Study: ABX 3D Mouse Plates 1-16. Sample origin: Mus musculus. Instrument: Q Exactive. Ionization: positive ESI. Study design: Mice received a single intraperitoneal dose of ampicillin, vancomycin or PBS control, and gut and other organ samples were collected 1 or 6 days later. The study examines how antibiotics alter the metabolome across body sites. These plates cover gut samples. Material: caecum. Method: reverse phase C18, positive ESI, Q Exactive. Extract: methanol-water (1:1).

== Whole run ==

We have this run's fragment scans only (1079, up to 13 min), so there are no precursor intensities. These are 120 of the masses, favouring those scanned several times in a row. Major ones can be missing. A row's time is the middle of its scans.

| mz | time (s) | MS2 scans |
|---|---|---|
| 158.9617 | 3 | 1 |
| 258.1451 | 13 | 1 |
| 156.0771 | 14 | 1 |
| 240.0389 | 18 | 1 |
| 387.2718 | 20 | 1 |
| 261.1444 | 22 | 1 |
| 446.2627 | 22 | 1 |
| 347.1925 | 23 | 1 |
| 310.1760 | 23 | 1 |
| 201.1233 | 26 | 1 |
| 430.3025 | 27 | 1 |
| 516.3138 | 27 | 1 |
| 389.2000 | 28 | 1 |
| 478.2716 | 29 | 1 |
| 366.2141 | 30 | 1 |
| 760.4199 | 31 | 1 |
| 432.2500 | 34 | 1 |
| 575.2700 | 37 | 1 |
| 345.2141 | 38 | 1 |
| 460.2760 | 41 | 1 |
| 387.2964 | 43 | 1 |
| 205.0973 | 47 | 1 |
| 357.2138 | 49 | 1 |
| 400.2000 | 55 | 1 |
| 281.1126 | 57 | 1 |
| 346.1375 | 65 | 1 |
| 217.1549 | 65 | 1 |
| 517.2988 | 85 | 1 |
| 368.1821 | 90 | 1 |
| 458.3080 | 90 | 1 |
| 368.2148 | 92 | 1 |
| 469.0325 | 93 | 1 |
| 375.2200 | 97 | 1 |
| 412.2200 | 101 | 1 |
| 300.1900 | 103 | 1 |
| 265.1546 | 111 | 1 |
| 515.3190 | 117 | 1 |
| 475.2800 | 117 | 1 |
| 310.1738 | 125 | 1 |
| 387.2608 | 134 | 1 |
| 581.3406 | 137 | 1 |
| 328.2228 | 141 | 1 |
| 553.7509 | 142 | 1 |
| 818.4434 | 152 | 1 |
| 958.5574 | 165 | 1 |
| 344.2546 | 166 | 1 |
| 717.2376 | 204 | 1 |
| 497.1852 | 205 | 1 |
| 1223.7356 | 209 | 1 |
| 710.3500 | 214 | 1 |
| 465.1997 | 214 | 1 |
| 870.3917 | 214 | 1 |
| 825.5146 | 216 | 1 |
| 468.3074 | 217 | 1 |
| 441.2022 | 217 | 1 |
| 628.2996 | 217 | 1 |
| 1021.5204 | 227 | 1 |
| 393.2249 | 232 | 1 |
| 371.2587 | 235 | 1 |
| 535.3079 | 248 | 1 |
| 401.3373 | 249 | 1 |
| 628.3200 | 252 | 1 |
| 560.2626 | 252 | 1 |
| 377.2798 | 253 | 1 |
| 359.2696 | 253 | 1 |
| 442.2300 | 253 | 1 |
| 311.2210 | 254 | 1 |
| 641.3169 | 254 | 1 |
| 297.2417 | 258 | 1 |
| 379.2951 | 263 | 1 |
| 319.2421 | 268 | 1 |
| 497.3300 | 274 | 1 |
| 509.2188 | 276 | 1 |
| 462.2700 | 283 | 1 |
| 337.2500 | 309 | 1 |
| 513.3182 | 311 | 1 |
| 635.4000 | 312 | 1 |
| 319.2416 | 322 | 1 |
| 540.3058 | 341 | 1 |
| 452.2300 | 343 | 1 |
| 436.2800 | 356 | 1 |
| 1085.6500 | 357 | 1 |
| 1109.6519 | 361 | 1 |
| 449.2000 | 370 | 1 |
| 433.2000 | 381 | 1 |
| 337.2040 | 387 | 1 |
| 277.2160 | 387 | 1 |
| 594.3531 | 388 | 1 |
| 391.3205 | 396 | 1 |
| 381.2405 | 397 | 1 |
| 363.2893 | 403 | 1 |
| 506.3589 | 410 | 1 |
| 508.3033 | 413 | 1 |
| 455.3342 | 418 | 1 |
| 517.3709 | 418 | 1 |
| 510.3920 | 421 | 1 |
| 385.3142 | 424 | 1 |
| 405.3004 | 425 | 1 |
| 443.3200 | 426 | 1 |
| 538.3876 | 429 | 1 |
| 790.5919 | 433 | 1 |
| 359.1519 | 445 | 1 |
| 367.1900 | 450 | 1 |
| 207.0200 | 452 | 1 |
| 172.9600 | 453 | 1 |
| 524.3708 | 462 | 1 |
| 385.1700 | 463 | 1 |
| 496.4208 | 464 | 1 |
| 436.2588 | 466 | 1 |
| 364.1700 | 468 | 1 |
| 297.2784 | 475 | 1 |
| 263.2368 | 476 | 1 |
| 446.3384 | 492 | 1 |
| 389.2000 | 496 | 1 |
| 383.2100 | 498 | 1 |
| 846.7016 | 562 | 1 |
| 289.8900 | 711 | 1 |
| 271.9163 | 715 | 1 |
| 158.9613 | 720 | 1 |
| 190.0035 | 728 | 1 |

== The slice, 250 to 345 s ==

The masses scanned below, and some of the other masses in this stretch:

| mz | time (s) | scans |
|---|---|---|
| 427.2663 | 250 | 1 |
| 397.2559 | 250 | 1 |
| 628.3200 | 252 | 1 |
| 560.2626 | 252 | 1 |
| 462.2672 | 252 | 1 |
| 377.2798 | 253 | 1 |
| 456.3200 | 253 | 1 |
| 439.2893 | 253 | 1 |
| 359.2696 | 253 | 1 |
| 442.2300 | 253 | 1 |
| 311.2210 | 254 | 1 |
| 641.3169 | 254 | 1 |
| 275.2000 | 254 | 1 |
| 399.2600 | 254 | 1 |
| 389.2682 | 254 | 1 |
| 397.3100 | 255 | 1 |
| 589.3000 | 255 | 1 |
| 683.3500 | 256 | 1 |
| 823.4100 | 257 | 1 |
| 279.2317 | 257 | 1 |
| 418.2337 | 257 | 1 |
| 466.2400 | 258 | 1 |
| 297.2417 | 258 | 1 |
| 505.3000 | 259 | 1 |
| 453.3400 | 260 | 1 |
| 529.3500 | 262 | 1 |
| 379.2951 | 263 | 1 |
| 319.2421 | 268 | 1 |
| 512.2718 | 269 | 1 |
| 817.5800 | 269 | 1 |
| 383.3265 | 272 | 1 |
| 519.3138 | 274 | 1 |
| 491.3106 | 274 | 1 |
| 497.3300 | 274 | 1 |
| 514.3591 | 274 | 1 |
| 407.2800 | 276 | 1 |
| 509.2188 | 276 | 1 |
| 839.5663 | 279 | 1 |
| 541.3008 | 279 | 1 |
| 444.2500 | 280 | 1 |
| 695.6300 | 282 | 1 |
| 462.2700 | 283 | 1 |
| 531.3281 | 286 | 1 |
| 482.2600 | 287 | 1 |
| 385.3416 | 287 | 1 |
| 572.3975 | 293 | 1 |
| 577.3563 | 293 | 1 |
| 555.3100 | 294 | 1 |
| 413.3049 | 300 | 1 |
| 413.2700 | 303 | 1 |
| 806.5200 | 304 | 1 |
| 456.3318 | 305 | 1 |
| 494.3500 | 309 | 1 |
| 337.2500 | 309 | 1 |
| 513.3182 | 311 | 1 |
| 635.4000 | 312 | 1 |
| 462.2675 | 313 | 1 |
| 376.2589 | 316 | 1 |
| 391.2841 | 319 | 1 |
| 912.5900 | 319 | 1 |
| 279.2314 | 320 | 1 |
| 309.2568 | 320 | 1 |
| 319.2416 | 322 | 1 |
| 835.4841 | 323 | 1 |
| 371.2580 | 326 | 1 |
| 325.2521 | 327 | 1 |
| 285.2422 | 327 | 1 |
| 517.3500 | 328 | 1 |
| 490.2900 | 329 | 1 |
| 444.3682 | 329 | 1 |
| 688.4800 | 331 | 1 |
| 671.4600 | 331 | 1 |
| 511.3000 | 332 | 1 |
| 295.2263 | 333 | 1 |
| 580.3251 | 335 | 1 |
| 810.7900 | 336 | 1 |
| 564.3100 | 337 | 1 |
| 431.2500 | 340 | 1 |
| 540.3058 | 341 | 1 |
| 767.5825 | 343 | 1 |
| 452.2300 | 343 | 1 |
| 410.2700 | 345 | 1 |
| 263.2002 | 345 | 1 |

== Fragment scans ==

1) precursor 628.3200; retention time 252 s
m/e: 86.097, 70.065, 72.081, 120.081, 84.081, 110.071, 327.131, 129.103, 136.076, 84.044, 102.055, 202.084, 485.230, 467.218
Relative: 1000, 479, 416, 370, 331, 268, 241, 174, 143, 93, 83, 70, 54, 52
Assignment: Low-mass fragments fit 136.076 C8H10NO+, 129.103 C6H13N2O+, 120.081 C8H10N+, 110.071 C5H8N3+, 102.055 C4H8NO2+, 86.097 C5H12N+, 84.081 C5H10N+, 84.044 C4H6NO+, 72.081 C4H10N+, 70.065 C4H8N+. Possible markers: 120.081 (phenylalanine immonium), 110.071 (histidine immonium), 86.097 (leucine or isoleucine immonium).

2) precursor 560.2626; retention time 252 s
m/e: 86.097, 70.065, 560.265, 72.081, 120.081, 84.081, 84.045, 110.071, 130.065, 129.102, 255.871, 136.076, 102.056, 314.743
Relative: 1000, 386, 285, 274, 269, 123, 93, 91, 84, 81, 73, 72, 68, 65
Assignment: Low-mass fragments fit 136.076 C8H10NO+, 130.065 C9H8N+, 129.102 C6H13N2O+, 120.081 C8H10N+, 110.071 C5H8N3+, 102.056 C4H8NO2+, 86.097 C5H12N+, 84.081 C5H10N+, 84.045 C4H6NO+, 72.081 C4H10N+, 70.065 C4H8N+. Possible markers: 120.081 (phenylalanine immonium), 86.097 (leucine or isoleucine immonium), 70.065 (proline immonium).

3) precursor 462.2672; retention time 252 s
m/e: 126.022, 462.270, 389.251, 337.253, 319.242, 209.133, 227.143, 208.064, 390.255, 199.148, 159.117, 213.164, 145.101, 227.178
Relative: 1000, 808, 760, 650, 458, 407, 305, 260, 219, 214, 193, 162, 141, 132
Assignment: Ion formula probably C26H40NO4S+.
Peak formulas, by exact mass: m/z 126.022 C2H8NO3S+ | m/z 145.101 C11H13+ | m/z 159.117 C12H15+ | m/z 199.148 C15H19+ | m/z 208.064 C7H14NO4S+ | m/z 209.133 C16H17+ | m/z 213.164 C16H21+ | m/z 227.143 C16H19O+ | m/z 319.242 C24H31+ | m/z 337.253 C24H33O+ | m/z 389.251 C24H37O2S+ | m/z 462.270 C26H40NO4S+ (precursor)

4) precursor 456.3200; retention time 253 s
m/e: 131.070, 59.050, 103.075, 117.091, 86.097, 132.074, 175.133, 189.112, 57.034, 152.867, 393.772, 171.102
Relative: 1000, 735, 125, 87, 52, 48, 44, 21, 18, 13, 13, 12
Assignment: Low-mass fragments fit 131.070 C6H11O3+, 117.091 C6H13O2+, 86.097 C5H12N+, 59.050 C3H7O+.

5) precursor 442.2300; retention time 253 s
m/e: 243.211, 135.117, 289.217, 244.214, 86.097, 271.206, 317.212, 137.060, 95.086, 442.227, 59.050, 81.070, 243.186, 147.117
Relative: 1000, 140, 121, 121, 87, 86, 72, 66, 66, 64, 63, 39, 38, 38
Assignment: Low-mass fragments fit 135.117 C10H15+, 95.086 C7H11+, 86.097 C5H12N+, 59.050 C3H7O+.

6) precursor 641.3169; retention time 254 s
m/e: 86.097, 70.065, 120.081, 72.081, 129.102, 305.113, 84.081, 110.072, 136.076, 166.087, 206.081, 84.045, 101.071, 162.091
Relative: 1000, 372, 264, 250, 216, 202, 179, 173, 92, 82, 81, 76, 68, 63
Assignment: Low-mass fragments fit 136.076 C8H10NO+, 129.102 C6H13N2O+, 120.081 C8H10N+, 110.072 C5H8N3+, 101.071 C4H9N2O+, 86.097 C5H12N+, 84.081 C5H10N+, 84.045 C4H6NO+, 72.081 C4H10N+, 70.065 C4H8N+. Possible markers: 120.081 (phenylalanine immonium), 110.072 (histidine immonium), 86.097 (leucine or isoleucine immonium).

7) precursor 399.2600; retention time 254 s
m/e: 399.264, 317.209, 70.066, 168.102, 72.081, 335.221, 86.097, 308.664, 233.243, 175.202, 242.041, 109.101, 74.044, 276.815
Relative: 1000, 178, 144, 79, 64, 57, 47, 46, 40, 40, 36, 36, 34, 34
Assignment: Likely formula C22H36N2O3 ([M+Na]+, ion C22H36N2NaO3+). This ion alone may not settle the call.
Peak formulas, by exact mass: m/z 70.066 C4H8N+ | m/z 72.081 C4H10N+ | m/z 86.097 C5H12N+ | m/z 109.101 C8H13+ | m/z 168.102 C9H14NO2+ | m/z 317.209 C18H30NaO3+ | m/z 399.264 C22H36N2NaO3+ (precursor)

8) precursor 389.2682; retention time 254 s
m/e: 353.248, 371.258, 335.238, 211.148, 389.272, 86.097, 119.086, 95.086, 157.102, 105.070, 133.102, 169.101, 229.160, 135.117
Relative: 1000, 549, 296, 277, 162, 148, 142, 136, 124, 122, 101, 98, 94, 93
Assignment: Losses from the precursor: H2O to 371.258, 2 H2O to 353.248, 3 H2O to 335.238. Low-mass fragments fit 169.101 C13H13+, 157.102 C12H13+, 135.117 C10H15+, 133.102 C10H13+, 119.086 C9H11+, 105.070 C8H9+, 95.086 C7H11+, 86.097 C5H12N+.

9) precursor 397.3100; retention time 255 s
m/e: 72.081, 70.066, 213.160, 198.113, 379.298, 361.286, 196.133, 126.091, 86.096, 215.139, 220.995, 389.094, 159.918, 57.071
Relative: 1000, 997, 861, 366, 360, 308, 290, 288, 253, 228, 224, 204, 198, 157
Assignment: Low-mass fragments fit 126.091 C7H12NO+, 86.096 C5H12N+, 72.081 C4H10N+, 70.066 C4H8N+. Possible markers: 86.096 (leucine or isoleucine immonium), 70.066 (proline immonium).

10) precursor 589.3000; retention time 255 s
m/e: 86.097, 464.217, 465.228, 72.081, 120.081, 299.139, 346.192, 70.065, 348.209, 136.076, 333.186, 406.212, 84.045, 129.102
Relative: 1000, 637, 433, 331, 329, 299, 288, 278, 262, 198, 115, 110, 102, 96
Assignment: Ion formula probably C33H41N4O6+.
Possible structures for C33H40N4O6 [M+H]+ (probability): CC=C1C(=CC2=NC(=Cc3[nH]c(CC4NC(=O)C(CC)=C4C)c(C)c3CCC(=O)O)C(CCC(=O)O)=C2C)NC(=O)C1C (in silico) (11%) | other (89%)
Peak formulas, by exact mass: m/z 70.065 C4H8N+ | m/z 72.081 C4H10N+ | m/z 84.045 C4H6NO+ | m/z 86.097 C5H12N+ | m/z 120.081 C8H10N+ | m/z 129.102 C6H13N2O+ | m/z 136.076 C8H10NO+ | m/z 299.139 C17H19N2O3+ | m/z 333.186 C23H25O2+ | m/z 346.192 C22H24N3O+ | m/z 406.212 C24H28N3O3+ | m/z 464.217 C26H30N3O5+ | m/z 465.228 C28H33O6+

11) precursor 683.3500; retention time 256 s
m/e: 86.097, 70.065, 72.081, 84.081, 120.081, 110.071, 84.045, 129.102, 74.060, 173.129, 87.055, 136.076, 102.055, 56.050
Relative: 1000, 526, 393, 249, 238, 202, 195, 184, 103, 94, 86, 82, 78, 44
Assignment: Low-mass fragments fit 173.129 C8H17N2O2+, 136.076 C8H10NO+, 129.102 C6H13N2O+, 120.081 C8H10N+, 110.071 C5H8N3+, 102.055 C4H8NO2+, 87.055 C3H7N2O+, 86.097 C5H12N+, 84.081 C5H10N+, 84.045 C4H6NO+, 74.060 C3H8NO+, 72.081 C4H10N+, 70.065 C4H8N+. Possible markers: 120.081 (phenylalanine immonium), 110.071 (histidine immonium), 84.081 (lysine or pipecolate immonium).

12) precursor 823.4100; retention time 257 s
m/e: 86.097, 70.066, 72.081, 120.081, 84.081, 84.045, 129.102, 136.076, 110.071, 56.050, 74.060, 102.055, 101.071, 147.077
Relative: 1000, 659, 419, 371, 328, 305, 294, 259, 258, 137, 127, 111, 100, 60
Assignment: Low-mass fragments fit 147.077 C5H11N2O3+, 129.102 C6H13N2O+, 120.081 C8H10N+, 110.071 C5H8N3+, 102.055 C4H8NO2+, 101.071 C4H9N2O+, 86.097 C5H12N+, 84.081 C5H10N+, 84.045 C4H6NO+, 74.060 C3H8NO+, 72.081 C4H10N+, 70.066 C4H8N+, 56.050 C3H6N+. Possible markers: 120.081 (phenylalanine immonium), 110.071 (histidine immonium), 86.097 (leucine or isoleucine immonium).

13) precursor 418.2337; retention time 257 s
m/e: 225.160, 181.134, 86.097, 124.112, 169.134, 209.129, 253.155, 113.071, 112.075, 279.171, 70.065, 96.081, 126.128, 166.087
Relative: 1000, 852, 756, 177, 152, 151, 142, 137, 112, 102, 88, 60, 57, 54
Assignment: Formula candidates: C22H32N3O5+, score 0.62. Top candidate: [M+H]+ of C22H31N3O5. Under C22H32N3O5+: fragments: 279.171 C15H23N2O3+, 253.155 C13H21N2O3+, 225.160 C12H21N2O2+, 209.129 C11H17N2O2+, 181.134 C10H17N2O+, 169.134 C9H17N2O+, 166.087 C9H12NO2+, 126.128 C8H16N+, 124.112 C8H14N+, 113.071 C5H9N2O+, 112.075 C6H10NO+, 96.081 C6H10N+, 86.097 C5H12N+, 70.065 C4H8N+.

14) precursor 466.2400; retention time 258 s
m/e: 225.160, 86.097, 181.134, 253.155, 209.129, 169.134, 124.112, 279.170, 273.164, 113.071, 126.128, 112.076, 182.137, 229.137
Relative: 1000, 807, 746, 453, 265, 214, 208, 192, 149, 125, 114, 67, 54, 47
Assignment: Low-mass fragments fit 169.134 C9H17N2O+, 126.128 C8H16N+, 124.112 C8H14N+, 113.071 C5H9N2O+, 112.076 C6H10NO+, 86.097 C5H12N+. Possible markers: 86.097 (leucine or isoleucine immonium).

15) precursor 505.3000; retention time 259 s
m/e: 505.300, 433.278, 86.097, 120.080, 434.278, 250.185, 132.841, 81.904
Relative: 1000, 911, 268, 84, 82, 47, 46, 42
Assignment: Low-mass fragments fit 120.080 C8H10N+, 86.097 C5H12N+. Possible markers: 86.097 (leucine or isoleucine immonium).

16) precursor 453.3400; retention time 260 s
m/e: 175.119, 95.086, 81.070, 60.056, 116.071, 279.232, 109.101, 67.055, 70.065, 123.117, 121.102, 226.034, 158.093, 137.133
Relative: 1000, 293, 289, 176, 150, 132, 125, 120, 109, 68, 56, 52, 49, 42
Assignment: Low-mass fragments fit 123.117 C9H15+, 121.102 C9H13+, 116.071 C5H10NO2+, 109.101 C8H13+, 95.086 C7H11+, 81.070 C6H9+, 70.065 C4H8N+, 67.055 C5H7+.

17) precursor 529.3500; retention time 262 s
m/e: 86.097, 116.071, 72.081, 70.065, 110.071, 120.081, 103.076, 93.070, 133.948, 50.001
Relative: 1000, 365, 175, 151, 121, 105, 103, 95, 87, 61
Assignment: Low-mass fragments fit 120.081 C8H10N+, 116.071 C5H10NO2+, 110.071 C5H8N3+, 103.076 C5H11O2+, 93.070 C7H9+, 86.097 C5H12N+, 72.081 C4H10N+, 70.065 C4H8N+. Possible markers: 86.097 (leucine or isoleucine immonium), 70.065 (proline immonium).

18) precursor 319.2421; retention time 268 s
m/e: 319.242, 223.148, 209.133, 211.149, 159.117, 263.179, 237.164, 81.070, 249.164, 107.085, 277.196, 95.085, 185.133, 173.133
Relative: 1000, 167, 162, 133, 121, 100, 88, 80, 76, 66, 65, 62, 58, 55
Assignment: Ion formula probably C24H31+. A better scan would help confirm this.
Peak formulas, by exact mass: m/z 81.070 C6H9+ | m/z 95.085 C7H11+ | m/z 107.085 C8H11+ | m/z 159.117 C12H15+ | m/z 173.133 C13H17+ | m/z 185.133 C14H17+ | m/z 209.133 C16H17+ | m/z 211.149 C16H19+ | m/z 223.148 C17H19+ | m/z 237.164 C18H21+ | m/z 249.164 C19H21+ | m/z 263.179 C20H23+ | m/z 277.196 C21H25+ | m/z 319.242 C24H31+ (precursor)

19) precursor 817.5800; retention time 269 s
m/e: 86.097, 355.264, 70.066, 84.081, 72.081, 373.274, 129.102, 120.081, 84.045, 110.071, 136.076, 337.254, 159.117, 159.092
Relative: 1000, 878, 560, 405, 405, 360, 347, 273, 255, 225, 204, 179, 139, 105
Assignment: Low-mass fragments fit 159.117 C12H15+, 159.092 C10H11N2+, 129.102 C6H13N2O+, 120.081 C8H10N+, 110.071 C5H8N3+, 86.097 C5H12N+, 84.081 C5H10N+, 84.045 C4H6NO+, 72.081 C4H10N+, 70.066 C4H8N+. Possible markers: 120.081 (phenylalanine immonium), 110.071 (histidine immonium), 86.097 (leucine or isoleucine immonium).

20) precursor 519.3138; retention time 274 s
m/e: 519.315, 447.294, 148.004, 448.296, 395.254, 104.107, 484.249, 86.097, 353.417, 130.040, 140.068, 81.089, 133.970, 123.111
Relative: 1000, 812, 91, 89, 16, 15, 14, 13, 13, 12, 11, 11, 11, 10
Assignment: Likely formula C24H48O10 ([M+Na]+, ion C24H48NaO10+). This ion alone may not settle the call.

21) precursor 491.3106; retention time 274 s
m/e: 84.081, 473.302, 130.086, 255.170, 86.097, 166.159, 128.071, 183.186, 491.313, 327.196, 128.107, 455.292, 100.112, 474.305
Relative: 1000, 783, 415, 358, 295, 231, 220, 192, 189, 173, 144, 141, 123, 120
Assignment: Ion formula probably C27H43N2O6+.
Peak formulas, by exact mass: m/z 84.081 C5H10N+ | m/z 86.097 C5H12N+ | m/z 100.112 C6H14N+ | m/z 128.071 C6H10NO2+ | m/z 128.107 C7H14NO+ | m/z 130.086 C6H12NO2+ | m/z 166.159 C11H20N+ | m/z 183.186 C11H23N2+ | m/z 255.170 C13H23N2O3+ | m/z 327.196 C21H27O3+ | m/z 455.292 C27H39N2O4+ | m/z 473.302 C27H41N2O5+ | m/z 491.313 C27H43N2O6+ (precursor)

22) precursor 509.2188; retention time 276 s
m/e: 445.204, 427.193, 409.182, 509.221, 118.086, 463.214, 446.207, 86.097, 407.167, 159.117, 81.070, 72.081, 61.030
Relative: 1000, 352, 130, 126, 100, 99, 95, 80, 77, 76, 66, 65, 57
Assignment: Losses from the precursor: CH2O2 + H2O to 445.204. Low-mass fragments fit 159.117 C12H15+, 118.086 C5H12NO2+, 86.097 C5H12N+, 81.070 C6H9+, 72.081 C4H10N+. Formula candidates: C17H37N2O15+, score 0.21.

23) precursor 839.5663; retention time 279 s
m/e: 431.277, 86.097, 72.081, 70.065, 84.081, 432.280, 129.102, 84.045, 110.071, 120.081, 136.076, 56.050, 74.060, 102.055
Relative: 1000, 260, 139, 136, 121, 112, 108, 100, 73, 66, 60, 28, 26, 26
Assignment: Low-mass fragments fit 136.076 C8H10NO+, 129.102 C6H13N2O+, 120.081 C8H10N+, 110.071 C5H8N3+, 86.097 C5H12N+, 84.081 C5H10N+, 84.045 C4H6NO+, 72.081 C4H10N+, 70.065 C4H8N+. Possible markers: 86.097 (leucine or isoleucine immonium).

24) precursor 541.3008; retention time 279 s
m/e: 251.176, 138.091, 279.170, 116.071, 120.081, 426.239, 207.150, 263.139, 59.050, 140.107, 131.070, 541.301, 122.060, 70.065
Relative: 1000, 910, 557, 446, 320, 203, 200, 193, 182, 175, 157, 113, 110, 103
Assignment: Likely formula C29H40N4O6 ([M+H]+, ion C29H41N4O6+).
Peak formulas, by exact mass: m/z 59.050 C3H7O+ | m/z 70.065 C4H8N+ | m/z 116.071 C5H10NO2+ | m/z 120.081 C8H10N+ | m/z 122.060 C7H8NO+ | m/z 131.070 C6H11O3+ | m/z 138.091 C8H12NO+ | m/z 140.107 C8H14NO+ | m/z 207.150 C12H19N2O+ | m/z 251.176 C14H23N2O2+ | m/z 263.139 C14H19N2O3+ | m/z 279.170 C15H23N2O3+ | m/z 426.239 C24H32N3O4+ | m/z 541.301 C29H41N4O6+ (precursor)

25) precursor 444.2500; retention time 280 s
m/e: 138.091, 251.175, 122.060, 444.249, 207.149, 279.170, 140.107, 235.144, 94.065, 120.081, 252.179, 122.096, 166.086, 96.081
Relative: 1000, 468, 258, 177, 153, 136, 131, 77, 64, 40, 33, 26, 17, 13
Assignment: Low-mass fragments fit 140.107 C8H14NO+, 138.091 C8H12NO+, 122.060 C7H8NO+, 94.065 C6H8N+. Formula candidates: C24H34N3O5+, score 0.40.

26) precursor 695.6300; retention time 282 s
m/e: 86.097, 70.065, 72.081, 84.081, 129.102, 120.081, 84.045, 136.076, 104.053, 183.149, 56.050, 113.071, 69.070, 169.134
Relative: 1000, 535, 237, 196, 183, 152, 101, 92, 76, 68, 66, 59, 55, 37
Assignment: Formula candidates: C42H83N2O5+, score 0.73. Under C42H83N2O5+: fragments: 183.149 C10H19N2O+, 136.076 C8H10NO+, 129.102 C6H13N2O+, 120.081 C8H10N+, 113.071 C5H9N2O+, 86.097 C5H12N+, 84.081 C5H10N+, 84.045 C4H6NO+, 72.081 C4H10N+, 70.065 C4H8N+, 69.070 C5H9+, 56.050 C3H6N+.

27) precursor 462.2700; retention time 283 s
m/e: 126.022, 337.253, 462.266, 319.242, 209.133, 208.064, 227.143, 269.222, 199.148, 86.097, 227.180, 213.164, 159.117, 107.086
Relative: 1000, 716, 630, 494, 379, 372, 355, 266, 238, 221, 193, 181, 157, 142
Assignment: Ion formula probably C26H40NO4S+.
Peak formulas, by exact mass: m/z 86.097 C5H12N+ | m/z 107.086 C8H11+ | m/z 126.022 C2H8NO3S+ | m/z 159.117 C12H15+ | m/z 199.148 C15H19+ | m/z 208.064 C7H14NO4S+ | m/z 209.133 C16H17+ | m/z 213.164 C16H21+ | m/z 227.143 C16H19O+ | m/z 227.180 C17H23+ | m/z 319.242 C24H31+ | m/z 337.253 C24H33O+ | m/z 462.266 C26H40NO4S+ (precursor)

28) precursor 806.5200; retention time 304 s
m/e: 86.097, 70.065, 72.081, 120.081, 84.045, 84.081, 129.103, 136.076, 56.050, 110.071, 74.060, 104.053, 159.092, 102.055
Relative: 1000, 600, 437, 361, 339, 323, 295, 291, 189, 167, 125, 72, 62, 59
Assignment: Low-mass fragments fit 159.092 C10H11N2+, 136.076 C8H10NO+, 129.103 C6H13N2O+, 120.081 C8H10N+, 110.071 C5H8N3+, 102.055 C4H8NO2+, 86.097 C5H12N+, 84.081 C5H10N+, 84.045 C4H6NO+, 74.060 C3H8NO+, 72.081 C4H10N+, 70.065 C4H8N+, 56.050 C3H6N+. Possible markers: 136.076 (tyrosine immonium), 120.081 (phenylalanine immonium), 110.071 (histidine immonium).

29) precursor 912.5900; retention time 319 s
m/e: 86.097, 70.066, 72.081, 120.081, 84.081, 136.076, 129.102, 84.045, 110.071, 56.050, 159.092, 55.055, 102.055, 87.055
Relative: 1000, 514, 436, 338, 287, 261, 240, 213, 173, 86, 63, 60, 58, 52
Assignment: Low-mass fragments fit 159.092 C10H11N2+, 136.076 C8H10NO+, 129.102 C6H13N2O+, 120.081 C8H10N+, 110.071 C5H8N3+, 102.055 C4H8NO2+, 87.055 C3H7N2O+, 86.097 C5H12N+, 84.081 C5H10N+, 84.045 C4H6NO+, 72.081 C4H10N+, 70.066 C4H8N+, 56.050 C3H6N+, 55.055 C4H7+. Possible markers: 136.076 (tyrosine immonium), 120.081 (phenylalanine immonium), 110.071 (histidine immonium).

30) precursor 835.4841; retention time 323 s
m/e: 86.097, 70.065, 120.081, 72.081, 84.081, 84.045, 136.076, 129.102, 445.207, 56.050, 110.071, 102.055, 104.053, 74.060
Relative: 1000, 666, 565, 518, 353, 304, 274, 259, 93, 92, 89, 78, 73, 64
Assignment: Low-mass fragments fit 136.076 C8H10NO+, 129.102 C6H13N2O+, 120.081 C8H10N+, 110.071 C5H8N3+, 102.055 C4H8NO2+, 86.097 C5H12N+, 84.081 C5H10N+, 84.045 C4H6NO+, 74.060 C3H8NO+, 72.081 C4H10N+, 70.065 C4H8N+, 56.050 C3H6N+. Possible markers: 136.076 (tyrosine immonium), 120.081 (phenylalanine immonium), 86.097 (leucine or isoleucine immonium).

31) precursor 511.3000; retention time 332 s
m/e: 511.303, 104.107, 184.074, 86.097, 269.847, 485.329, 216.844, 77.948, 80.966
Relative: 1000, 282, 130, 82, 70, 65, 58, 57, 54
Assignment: Low-mass fragments fit 104.107 C5H14NO+, 86.097 C5H12N+. Possible markers: 104.107 (choline).

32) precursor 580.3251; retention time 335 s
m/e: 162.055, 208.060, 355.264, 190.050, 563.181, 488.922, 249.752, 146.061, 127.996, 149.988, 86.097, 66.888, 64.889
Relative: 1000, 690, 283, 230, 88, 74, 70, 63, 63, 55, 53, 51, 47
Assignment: Low-mass fragments fit 86.097 C5H12N+. Formula candidates: C34H46NO7+, score 0.10.

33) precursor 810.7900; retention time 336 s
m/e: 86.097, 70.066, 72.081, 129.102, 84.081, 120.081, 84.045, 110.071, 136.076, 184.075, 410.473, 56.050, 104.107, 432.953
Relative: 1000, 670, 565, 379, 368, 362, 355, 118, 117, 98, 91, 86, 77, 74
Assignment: Low-mass fragments fit 129.102 C6H13N2O+, 120.081 C8H10N+, 110.071 C5H8N3+, 104.107 C5H14NO+, 86.097 C5H12N+, 84.081 C5H10N+, 84.045 C4H6NO+, 72.081 C4H10N+, 70.066 C4H8N+, 56.050 C3H6N+. Possible markers: 120.081 (phenylalanine immonium), 84.081 (lysine or pipecolate immonium), 84.045 (glutamate or glutamine fragment).

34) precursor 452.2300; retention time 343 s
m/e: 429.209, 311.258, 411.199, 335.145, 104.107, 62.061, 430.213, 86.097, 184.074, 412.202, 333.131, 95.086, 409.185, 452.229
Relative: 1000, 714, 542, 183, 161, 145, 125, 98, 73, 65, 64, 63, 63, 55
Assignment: Low-mass fragments fit 104.107 C5H14NO+, 95.086 C7H11+, 86.097 C5H12N+, 62.061 C2H8NO+. Possible markers: 104.107 (choline).

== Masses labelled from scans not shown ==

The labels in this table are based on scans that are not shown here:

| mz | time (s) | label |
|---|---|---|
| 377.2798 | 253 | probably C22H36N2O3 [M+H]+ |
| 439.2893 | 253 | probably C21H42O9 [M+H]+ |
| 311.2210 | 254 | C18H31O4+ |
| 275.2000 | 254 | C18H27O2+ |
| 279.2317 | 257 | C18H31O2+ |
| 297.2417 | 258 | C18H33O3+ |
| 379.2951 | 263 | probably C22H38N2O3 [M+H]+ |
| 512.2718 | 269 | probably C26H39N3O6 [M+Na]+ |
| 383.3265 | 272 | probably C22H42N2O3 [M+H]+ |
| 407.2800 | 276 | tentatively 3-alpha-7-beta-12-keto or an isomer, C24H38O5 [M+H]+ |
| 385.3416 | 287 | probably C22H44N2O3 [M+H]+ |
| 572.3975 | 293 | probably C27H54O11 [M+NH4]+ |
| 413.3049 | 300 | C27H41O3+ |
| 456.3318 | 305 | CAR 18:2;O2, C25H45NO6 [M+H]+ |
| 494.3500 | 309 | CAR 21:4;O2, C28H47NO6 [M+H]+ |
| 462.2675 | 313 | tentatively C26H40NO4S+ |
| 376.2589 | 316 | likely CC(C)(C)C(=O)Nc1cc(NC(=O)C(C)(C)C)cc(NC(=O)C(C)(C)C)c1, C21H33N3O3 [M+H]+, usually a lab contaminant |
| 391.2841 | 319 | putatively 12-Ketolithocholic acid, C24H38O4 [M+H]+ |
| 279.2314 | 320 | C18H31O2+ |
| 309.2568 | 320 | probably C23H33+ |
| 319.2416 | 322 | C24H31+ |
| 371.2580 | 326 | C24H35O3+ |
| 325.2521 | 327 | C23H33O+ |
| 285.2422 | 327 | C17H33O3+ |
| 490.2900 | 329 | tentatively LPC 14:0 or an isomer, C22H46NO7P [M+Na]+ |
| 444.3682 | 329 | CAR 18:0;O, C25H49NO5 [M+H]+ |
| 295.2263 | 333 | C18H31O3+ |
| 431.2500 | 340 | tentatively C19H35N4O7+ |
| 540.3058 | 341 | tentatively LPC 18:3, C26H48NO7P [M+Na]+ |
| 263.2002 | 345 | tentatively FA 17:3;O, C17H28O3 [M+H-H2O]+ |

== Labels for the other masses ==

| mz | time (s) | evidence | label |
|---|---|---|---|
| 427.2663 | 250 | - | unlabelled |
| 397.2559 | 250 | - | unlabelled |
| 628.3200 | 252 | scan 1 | unlabelled |
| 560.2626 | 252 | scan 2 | unlabelled |
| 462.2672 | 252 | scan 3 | tentatively C26H40NO4S+ |
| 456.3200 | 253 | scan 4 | unlabelled |
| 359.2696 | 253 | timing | probably [M+H-H2O]+ of the molecule that gives 377.2798 (C22H36N2O3) |
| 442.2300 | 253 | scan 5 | unlabelled |
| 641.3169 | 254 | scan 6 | unlabelled |
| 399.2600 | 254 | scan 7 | probably C22H36N2O3 [M+Na]+ |
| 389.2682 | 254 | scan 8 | unlabelled |
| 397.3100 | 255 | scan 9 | unlabelled |
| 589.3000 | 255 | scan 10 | tentatively C33H41N4O6+ |
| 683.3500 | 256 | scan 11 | unlabelled |
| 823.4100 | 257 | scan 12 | unlabelled |
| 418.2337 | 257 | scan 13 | unlabelled |
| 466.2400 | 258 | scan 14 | unlabelled |
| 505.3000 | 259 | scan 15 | unlabelled |
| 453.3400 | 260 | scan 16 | unlabelled |
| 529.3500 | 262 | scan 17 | unlabelled |
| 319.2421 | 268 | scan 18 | tentatively C24H31+ |
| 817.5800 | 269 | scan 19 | unlabelled |
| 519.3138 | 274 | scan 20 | probably C24H48O10 [M+Na]+ |
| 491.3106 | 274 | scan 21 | tentatively C27H43N2O6+ |
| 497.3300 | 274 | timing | probably [M+H]+ of the molecule that gives 519.3138 (C24H48O10) |
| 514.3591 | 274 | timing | probably [M+NH4]+ of the molecule that gives 519.3138 (C24H48O10) |
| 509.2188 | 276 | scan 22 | unlabelled |
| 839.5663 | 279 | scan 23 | unlabelled |
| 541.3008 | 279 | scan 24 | probably C29H40N4O6 [M+H]+ |
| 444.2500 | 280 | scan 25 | unlabelled |
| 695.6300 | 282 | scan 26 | unlabelled |
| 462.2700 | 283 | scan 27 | tentatively C26H40NO4S+ |
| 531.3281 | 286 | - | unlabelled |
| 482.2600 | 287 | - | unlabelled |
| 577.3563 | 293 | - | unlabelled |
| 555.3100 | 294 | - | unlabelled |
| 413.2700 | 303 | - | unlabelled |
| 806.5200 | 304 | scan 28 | unlabelled |
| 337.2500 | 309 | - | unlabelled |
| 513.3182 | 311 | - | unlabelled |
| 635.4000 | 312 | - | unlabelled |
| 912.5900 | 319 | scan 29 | unlabelled |
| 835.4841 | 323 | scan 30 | unlabelled |
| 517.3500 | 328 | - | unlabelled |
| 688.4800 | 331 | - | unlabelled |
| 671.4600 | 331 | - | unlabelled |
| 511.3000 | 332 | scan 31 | unlabelled |
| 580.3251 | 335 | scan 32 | unlabelled |
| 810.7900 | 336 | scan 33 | unlabelled |
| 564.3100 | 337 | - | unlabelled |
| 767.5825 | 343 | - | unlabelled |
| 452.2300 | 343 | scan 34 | unlabelled |
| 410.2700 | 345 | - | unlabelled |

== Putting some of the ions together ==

- At 253 s, 2 masses probably come from one molecule, C22H36N2O3: 377.2798 [M+H]+ and 359.2696 [M+H-H2O]+.
- At 274 s, 3 masses probably come from one molecule, C24H48O10: 519.3138 [M+Na]+, 497.3300 [M+H]+ and 514.3591 [M+NH4]+.